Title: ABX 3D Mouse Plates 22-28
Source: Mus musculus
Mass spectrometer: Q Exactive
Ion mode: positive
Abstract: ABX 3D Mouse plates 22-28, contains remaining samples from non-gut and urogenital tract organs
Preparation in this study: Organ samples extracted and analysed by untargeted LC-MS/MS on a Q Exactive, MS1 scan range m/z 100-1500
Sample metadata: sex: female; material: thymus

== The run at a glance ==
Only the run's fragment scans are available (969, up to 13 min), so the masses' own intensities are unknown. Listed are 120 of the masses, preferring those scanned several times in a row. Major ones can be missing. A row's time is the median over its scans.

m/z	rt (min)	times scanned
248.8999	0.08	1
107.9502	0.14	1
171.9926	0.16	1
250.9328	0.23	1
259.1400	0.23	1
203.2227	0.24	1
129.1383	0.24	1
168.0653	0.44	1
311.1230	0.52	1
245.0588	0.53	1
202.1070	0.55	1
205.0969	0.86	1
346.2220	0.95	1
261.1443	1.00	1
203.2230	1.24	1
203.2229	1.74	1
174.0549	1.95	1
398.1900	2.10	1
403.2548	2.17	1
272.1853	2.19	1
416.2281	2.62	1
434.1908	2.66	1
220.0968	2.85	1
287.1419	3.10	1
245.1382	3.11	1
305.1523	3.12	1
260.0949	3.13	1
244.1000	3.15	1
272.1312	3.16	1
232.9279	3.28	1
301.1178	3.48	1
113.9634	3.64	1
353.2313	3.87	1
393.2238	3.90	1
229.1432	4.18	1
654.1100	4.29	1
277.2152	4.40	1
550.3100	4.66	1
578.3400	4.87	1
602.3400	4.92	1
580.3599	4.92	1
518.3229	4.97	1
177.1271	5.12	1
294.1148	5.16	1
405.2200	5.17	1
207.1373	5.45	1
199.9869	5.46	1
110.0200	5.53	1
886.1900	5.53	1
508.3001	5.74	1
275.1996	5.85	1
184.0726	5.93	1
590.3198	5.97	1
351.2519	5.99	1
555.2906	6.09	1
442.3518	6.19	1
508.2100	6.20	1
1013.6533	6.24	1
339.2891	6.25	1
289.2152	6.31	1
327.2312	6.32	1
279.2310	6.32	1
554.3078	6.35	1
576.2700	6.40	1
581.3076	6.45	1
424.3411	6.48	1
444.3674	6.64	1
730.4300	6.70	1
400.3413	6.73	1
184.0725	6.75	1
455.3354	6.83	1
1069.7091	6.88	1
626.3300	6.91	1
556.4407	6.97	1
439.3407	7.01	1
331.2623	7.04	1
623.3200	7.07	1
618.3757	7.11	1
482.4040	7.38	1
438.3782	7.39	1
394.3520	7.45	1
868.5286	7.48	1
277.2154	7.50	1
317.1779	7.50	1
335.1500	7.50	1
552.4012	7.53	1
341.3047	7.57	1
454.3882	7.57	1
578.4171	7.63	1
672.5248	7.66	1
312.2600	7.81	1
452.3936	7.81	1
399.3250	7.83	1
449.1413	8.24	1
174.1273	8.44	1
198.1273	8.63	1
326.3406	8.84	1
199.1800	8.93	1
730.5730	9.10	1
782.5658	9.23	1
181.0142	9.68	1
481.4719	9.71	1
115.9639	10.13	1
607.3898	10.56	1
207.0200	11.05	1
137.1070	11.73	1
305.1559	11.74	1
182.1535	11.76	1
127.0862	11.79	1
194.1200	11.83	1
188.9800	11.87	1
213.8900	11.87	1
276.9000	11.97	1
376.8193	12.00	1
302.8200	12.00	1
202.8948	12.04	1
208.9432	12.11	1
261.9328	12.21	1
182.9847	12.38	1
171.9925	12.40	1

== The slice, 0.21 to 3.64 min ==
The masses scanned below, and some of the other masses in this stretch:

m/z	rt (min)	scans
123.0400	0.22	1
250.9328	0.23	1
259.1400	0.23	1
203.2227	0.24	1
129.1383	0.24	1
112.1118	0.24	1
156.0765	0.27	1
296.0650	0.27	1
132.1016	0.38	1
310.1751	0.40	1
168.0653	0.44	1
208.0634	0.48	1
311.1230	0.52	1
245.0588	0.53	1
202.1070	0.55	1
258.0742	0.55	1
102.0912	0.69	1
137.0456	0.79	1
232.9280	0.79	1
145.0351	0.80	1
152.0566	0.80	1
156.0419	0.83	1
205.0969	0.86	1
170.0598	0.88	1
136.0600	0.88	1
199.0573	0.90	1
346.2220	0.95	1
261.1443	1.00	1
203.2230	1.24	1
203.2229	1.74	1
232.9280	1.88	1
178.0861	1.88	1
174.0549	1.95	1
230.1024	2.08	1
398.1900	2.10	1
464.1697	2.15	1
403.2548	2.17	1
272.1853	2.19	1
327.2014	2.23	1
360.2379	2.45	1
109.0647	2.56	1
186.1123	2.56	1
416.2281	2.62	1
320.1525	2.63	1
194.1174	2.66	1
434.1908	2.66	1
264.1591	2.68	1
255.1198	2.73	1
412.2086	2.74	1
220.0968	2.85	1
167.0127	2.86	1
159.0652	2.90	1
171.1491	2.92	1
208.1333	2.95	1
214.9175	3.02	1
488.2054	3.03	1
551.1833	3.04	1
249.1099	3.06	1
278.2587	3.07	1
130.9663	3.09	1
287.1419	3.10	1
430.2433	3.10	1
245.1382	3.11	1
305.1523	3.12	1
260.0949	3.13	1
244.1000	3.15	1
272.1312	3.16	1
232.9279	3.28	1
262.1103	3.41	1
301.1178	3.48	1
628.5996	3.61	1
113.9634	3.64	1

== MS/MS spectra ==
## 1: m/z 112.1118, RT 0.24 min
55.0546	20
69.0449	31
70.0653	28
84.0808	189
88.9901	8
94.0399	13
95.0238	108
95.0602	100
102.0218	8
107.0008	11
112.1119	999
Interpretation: Ion formula C7H14N+; adduct and structure open. May be an in-source fragment.

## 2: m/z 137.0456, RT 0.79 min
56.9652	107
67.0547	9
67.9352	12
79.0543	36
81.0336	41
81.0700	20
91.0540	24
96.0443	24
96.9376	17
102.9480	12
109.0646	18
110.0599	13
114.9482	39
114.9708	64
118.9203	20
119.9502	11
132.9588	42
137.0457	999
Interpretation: Ion C5H5N4O+, likely [M+H]+ of C5H4N4O; structure open.

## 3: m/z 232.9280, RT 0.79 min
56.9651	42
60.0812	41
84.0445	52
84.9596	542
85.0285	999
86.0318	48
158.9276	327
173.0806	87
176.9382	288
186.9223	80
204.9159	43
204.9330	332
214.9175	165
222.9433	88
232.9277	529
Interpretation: Likely inorganic or metal-containing ion.

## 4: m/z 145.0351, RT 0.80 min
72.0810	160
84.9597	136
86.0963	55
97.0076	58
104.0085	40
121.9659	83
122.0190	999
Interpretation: Formula: undetermined. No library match.

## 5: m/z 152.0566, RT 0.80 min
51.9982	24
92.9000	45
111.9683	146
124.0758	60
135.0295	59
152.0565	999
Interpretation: Tentative composition C5H6N5O+.

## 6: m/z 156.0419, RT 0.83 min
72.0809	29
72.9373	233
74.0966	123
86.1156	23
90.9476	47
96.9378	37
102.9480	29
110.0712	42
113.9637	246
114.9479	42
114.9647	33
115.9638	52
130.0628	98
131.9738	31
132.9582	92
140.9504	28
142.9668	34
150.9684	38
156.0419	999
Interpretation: Likely inorganic or metal-containing ion. This scan alone may not settle the call.

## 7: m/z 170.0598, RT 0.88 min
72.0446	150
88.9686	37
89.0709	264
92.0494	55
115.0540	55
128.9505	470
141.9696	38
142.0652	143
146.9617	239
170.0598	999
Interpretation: Tentatively Indoleacrylic acid, O=C(O)C=Cc1c[nH]c2ccccc12 (C11H9NO2, [M+H-H2O]+).

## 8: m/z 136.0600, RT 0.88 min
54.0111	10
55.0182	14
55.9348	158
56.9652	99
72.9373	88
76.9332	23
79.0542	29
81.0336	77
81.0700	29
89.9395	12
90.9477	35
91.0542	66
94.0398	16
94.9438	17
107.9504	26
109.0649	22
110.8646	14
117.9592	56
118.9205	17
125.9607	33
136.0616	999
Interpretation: Tentative composition C4H10NO4+. May be an in-source fragment.

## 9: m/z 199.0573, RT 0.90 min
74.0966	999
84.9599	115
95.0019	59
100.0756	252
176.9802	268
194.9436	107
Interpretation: Formula: undetermined. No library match.

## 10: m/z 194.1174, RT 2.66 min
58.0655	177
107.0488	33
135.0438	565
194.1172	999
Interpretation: Tentatively (4-carboxyphenyl)methyl-trimethylazanium, C[N+](C)(C)Cc1ccc(C(=O)O)cc1 (C11H16NO2, [M]+).
Annotated peaks: 58.0655 C3H8N+ | 107.0488 C7H7O+ (loss of C4H9NO) | 135.0438 C8H7O2+ (loss of C3H9N) | 194.1172 C11H16NO2+ precursor
Ranked candidates for C11H16NO2 [M]+: 0.58 (4-carboxyphenyl)methyl-trimethylazanium, C[N+](C)(C)Cc1ccc(C(=O)O)cc1 | 0.06 (3-carboxyphenyl)methyl-trimethylazanium, C[N+](C)(C)Cc1cccc(C(=O)O)c1 | 0.36 none of these

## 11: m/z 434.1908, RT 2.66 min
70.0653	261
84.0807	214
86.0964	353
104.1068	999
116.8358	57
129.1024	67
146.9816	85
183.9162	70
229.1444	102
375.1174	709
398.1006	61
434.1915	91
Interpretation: Tentatively the lipid LPC 9:1;O (C17H34NO8P, [M+Na]+).
Annotated peaks: 70.0653 C4H8N+ | 84.0807 C5H10N+ | 86.0964 C5H12N+ | 104.1068 C5H14NO+ | 146.9816 C2H5NaO4P+ | 375.1174 C14H25NaO8P+ (loss of C3H9N) | 434.1915 C17H34NNaO8P+ precursor

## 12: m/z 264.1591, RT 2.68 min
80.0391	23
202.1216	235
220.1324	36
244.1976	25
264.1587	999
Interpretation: Ion C15H22NO3+, likely [M+H]+ of C15H21NO3; structure open.
Annotated peaks: 202.1216 C13H16NO+ (loss of C2H6O2) | 220.1324 C13H18NO2+ (loss of C2H4O) | 264.1587 C15H22NO3+ precursor
Ranked candidates for C15H21NO3 [M+H]+: 0.08 CC12C3CCC4(OCCO4)C1C=CCCC2C(=O)N3 | 0.03 C=C1C=CC(OCCO)=CN1C(=CC(C)C)C(C)=O | 0.89 none of these

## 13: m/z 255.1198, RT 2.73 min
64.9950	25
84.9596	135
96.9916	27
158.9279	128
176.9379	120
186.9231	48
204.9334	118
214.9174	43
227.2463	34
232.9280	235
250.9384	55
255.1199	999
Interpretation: Likely inorganic or metal-containing ion.

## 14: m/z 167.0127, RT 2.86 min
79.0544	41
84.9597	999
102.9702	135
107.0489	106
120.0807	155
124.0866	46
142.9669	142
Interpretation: Likely calcium adduct ion: CaC5H7N2O2+.

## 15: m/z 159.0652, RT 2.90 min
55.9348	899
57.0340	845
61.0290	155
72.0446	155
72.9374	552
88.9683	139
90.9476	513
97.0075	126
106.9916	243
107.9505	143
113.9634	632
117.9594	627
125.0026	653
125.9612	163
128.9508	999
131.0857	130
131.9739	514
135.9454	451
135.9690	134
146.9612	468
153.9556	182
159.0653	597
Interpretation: Tentative composition C7H11O4+. Much of the strong signal is not assigned to this ion.

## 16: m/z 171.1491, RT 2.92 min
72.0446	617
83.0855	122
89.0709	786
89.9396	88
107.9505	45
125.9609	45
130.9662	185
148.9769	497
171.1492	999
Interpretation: Tentatively 3-Cyclohexyl-1,1-dimethylurea, CN(C)C(=O)NC1CCCCC1 (C9H18N2O, [M+H]+).
Annotated peaks: 72.0446 C3H6NO+ (loss of C6H13N) | 83.0855 C6H11+ (loss of C3H8N2O) | 89.0709 C3H9N2O+ (loss of C6H10) | 171.1492 C9H19N2O+ precursor
Ranked candidates for C9H18N2O [M+H]+: 0.59 3-Cyclohexyl-1,1-dimethylurea, CN(C)C(=O)NC1CCCCC1 | 0.41 none of these

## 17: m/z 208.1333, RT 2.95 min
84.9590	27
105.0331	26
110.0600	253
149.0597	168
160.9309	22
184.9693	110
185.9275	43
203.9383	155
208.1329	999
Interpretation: Tentative composition C12H18NO2+. This scan alone may not settle the call.
Annotated peaks: 105.0331 C7H5O+ | 110.0600 C6H8NO+ (loss of C6H10O) | 149.0597 C9H9O2+ (loss of C3H9N) | 208.1329 C12H18NO2+ precursor

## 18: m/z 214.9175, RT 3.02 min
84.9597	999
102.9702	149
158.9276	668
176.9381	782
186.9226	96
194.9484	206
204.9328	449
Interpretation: Likely inorganic or metal-containing ion.

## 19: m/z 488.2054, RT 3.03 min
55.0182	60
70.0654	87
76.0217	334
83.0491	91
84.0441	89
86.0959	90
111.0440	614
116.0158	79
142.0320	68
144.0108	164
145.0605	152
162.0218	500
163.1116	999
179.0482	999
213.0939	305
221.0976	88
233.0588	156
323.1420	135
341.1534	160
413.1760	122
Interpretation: Tentative composition C21H34N3O8S+.
Annotated peaks: 55.0182 C3H3O+ | 70.0654 C4H8N+ | 76.0217 C2H6NS+ | 83.0491 C5H7O+ | 84.0441 C4H6NO+ | 86.0959 C5H12N+ | 111.0440 C6H7O2+ | 116.0158 C4H6NOS+ | 142.0320 C6H8NOS+ | 144.0108 C5H6NO2S+ | 145.0605 C5H9N2O3+ | 162.0218 C5H8NO3S+ | 163.1116 C11H15O+ | 213.0939 C11H17O2S+ | 323.1420 C16H23N2O3S+ | 341.1534 C16H25N2O4S+

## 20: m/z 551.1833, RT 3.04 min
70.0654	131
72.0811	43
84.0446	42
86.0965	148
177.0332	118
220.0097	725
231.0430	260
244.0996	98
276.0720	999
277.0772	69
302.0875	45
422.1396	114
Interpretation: Precursor loses C5H7NO3 to 422.1396. Low-mass fragments fit 86.0965 C5H12N+, 70.0654 C4H8N+. Candidate ion formulas, none certain: C23H32N2NaO12+ 0.19. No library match.

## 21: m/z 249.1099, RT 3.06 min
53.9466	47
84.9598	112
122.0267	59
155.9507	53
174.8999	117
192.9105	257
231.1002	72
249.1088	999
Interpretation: Tentative composition C12H18NaO4+. This scan alone may not settle the call.

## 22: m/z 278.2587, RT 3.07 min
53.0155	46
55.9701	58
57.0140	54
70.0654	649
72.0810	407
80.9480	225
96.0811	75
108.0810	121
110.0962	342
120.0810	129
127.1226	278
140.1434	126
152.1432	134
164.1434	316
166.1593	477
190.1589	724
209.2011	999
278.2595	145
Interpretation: Ion C17H32N3+, likely [M+H]+ of C17H31N3; structure open.
Annotated peaks: 70.0654 C4H8N+ | 72.0810 C4H10N+ | 96.0811 C6H10N+ | 108.0810 C7H10N+ | 110.0962 C7H12N+ | 120.0810 C8H10N+ | 127.1226 C7H15N2+ | 140.1434 C9H18N+ | 152.1432 C10H18N+ | 164.1434 C11H18N+ | 166.1593 C11H20N+ | 190.1589 C13H20N+ (loss of C4H12N2) | 209.2011 C13H25N2+ (loss of C4H7N) | 278.2595 C17H32N3+ precursor

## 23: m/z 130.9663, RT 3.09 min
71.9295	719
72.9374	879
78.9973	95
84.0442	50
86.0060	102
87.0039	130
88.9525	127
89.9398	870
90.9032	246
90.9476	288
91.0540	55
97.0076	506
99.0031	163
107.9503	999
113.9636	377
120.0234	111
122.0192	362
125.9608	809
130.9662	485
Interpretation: Likely iron adduct ion: FeC2H5NO2+.

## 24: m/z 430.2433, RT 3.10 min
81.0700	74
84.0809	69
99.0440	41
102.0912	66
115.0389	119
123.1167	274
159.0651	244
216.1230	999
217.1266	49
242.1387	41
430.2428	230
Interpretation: Likely COC(=O)CCC(=O)OCCN1C(C)(C)CC(OC(=O)CCC(=O)OC)CC1(C)C (C21H35NO8, [M+H]+).
Annotated peaks: 81.0700 C6H9+ | 84.0809 C5H10N+ tetrahydropyridinium (piperidine type) | 99.0440 C5H7O2+ | 102.0912 C5H12NO+ | 115.0389 C5H7O3+ (*C(=O)CCC(=O)OC) | 123.1167 C9H15+ | 159.0651 C7H11O4+ (*CCOC(=O)CCC(=O)OC) | 216.1230 C10H18NO4+ | 242.1387 C12H20NO4+ | 430.2428 C21H36NO8+ precursor
Ranked candidates for C21H35NO8 [M+H]+: 0.78 COC(=O)CCC(=O)OCCN1C(C)(C)CC(OC(=O)CCC(=O)OC)CC1(C)C | 0.22 none of these

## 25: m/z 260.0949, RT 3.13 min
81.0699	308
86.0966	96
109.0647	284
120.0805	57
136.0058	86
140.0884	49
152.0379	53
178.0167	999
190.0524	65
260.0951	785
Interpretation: Candidate ion formulas, none certain: C11H18NO4S+ 0.53; C14H15ClN3+ 0.23. If right, neutral C11H17NO4S, [M+H]+. If C11H18NO4S+: assigned ions: 190.0524 C7H12NO3S+, 178.0167 C5H8NO4S+, 152.0379 C4H10NO3S+, 136.0058 C3H6NO3S+, 120.0805 C8H10N+, 109.0647 C7H9O+, 86.0966 C5H12N+, 81.0699 C6H9+. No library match.

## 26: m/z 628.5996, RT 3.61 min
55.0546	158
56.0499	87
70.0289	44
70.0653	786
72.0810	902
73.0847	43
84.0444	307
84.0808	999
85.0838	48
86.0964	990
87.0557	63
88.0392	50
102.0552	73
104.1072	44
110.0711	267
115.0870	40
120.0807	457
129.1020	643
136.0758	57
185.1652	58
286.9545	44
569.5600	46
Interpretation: Low-mass fragments fit 136.0758 C8H10NO+, 120.0807 C8H10N+, 102.0552 C4H8NO2+, 88.0392 C3H6NO2+, 86.0964 C5H12N+, 84.0808 C5H10N+, 84.0444 C4H6NO+, 72.0810 C4H10N+, 70.0653 C4H8N+, 56.0499 C3H6N+, 55.0546 C4H7+. Often a marker: 120.0807 (phenylalanine immonium), 86.0964 (leucine or isoleucine immonium), 84.0808 (lysine or pipecolate immonium); isomers are possible. Candidate ion formulas, none certain: C42H78NO2+ 0.52. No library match.

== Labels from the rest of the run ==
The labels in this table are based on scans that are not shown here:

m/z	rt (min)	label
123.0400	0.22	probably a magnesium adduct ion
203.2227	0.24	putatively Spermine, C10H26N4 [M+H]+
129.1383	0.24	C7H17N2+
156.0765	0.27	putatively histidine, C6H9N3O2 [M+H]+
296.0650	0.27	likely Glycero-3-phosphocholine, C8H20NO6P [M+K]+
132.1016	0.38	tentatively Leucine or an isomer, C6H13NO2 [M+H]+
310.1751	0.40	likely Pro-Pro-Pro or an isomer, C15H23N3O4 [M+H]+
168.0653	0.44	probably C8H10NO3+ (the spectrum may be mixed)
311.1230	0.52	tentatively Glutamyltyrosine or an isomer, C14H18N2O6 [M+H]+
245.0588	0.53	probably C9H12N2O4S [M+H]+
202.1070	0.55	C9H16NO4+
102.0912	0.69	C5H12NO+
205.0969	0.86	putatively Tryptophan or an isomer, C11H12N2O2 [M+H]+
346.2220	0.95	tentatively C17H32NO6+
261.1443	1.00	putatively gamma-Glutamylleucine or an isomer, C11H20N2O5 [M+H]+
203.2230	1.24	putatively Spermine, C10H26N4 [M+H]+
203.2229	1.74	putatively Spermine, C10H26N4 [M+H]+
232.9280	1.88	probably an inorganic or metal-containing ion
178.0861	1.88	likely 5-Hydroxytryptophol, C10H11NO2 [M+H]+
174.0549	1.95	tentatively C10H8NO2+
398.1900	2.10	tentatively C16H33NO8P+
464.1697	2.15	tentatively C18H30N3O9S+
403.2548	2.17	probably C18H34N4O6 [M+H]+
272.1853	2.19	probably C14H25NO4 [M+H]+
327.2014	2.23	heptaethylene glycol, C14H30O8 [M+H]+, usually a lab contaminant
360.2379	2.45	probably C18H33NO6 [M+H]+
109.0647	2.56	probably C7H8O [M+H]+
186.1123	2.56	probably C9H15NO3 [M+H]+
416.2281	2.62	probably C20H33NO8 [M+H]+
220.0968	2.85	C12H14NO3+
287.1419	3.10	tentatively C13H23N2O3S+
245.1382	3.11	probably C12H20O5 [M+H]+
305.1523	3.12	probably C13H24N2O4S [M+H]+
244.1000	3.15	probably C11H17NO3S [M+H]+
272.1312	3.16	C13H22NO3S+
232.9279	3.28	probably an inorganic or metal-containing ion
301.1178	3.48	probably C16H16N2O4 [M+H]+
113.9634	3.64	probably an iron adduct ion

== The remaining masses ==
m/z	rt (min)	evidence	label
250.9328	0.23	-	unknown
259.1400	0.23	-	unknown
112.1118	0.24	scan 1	probably C7H14N+
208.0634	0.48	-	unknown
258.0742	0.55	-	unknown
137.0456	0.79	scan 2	probably C5H4N4O [M+H]+
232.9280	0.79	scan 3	probably an inorganic or metal-containing ion
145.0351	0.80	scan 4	unknown
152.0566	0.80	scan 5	tentatively C5H6N5O+
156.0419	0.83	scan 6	probably an inorganic or metal-containing ion
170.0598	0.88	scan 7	tentatively Indoleacrylic acid, C11H9NO2 [M+H-H2O]+
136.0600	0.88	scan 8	tentatively C4H10NO4+
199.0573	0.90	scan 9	unknown
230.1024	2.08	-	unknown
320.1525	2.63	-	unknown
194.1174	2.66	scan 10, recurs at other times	tentatively (4-carboxyphenyl)methyl-trimethylazanium, C11H16NO2 [M]+, usually a lab contaminant (perhaps background, or a peak's tail)
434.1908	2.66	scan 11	tentatively LPC 9:1;O, C17H34NO8P [M+Na]+
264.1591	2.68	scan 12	probably C15H21NO3 [M+H]+
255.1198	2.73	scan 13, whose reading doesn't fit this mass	unknown
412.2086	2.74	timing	probably [M+H]+ of the molecule that gives 434.1908 (tentatively LPC 9:1;O)
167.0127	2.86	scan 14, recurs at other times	probably a calcium adduct ion (perhaps background, or a peak's tail)
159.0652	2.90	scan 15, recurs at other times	tentatively C7H11O4+ (the spectrum may be mixed) (perhaps background, or a peak's tail)
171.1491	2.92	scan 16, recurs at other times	tentatively 3-Cyclohexyl-1,1-dimethylurea, C9H18N2O [M+H]+ (perhaps background, or a peak's tail)
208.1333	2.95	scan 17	tentatively C12H18NO2+
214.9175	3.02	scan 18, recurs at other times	probably an inorganic or metal-containing ion (perhaps background, or a peak's tail)
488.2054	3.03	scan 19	tentatively C21H34N3O8S+
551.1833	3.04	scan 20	unknown
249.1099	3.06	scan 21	tentatively C12H18NaO4+
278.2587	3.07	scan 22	probably C17H31N3 [M+H]+
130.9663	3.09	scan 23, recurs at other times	probably an iron adduct ion (perhaps background, or a peak's tail)
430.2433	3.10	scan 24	likely COC(=O)CCC(=O)OCCN1C(C)(C)CC(OC(=O)CCC(=O)OC)CC1(C)C, C21H35NO8 [M+H]+, usually a lab contaminant
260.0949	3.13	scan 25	unknown
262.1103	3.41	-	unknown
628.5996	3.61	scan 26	unknown

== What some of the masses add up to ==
- At 2.66 min, 2 masses probably come from one molecule, tentatively LPC 9:1;O (C17H34NO8P): 434.1908 [M+Na]+ and 412.2086 [M+H]+.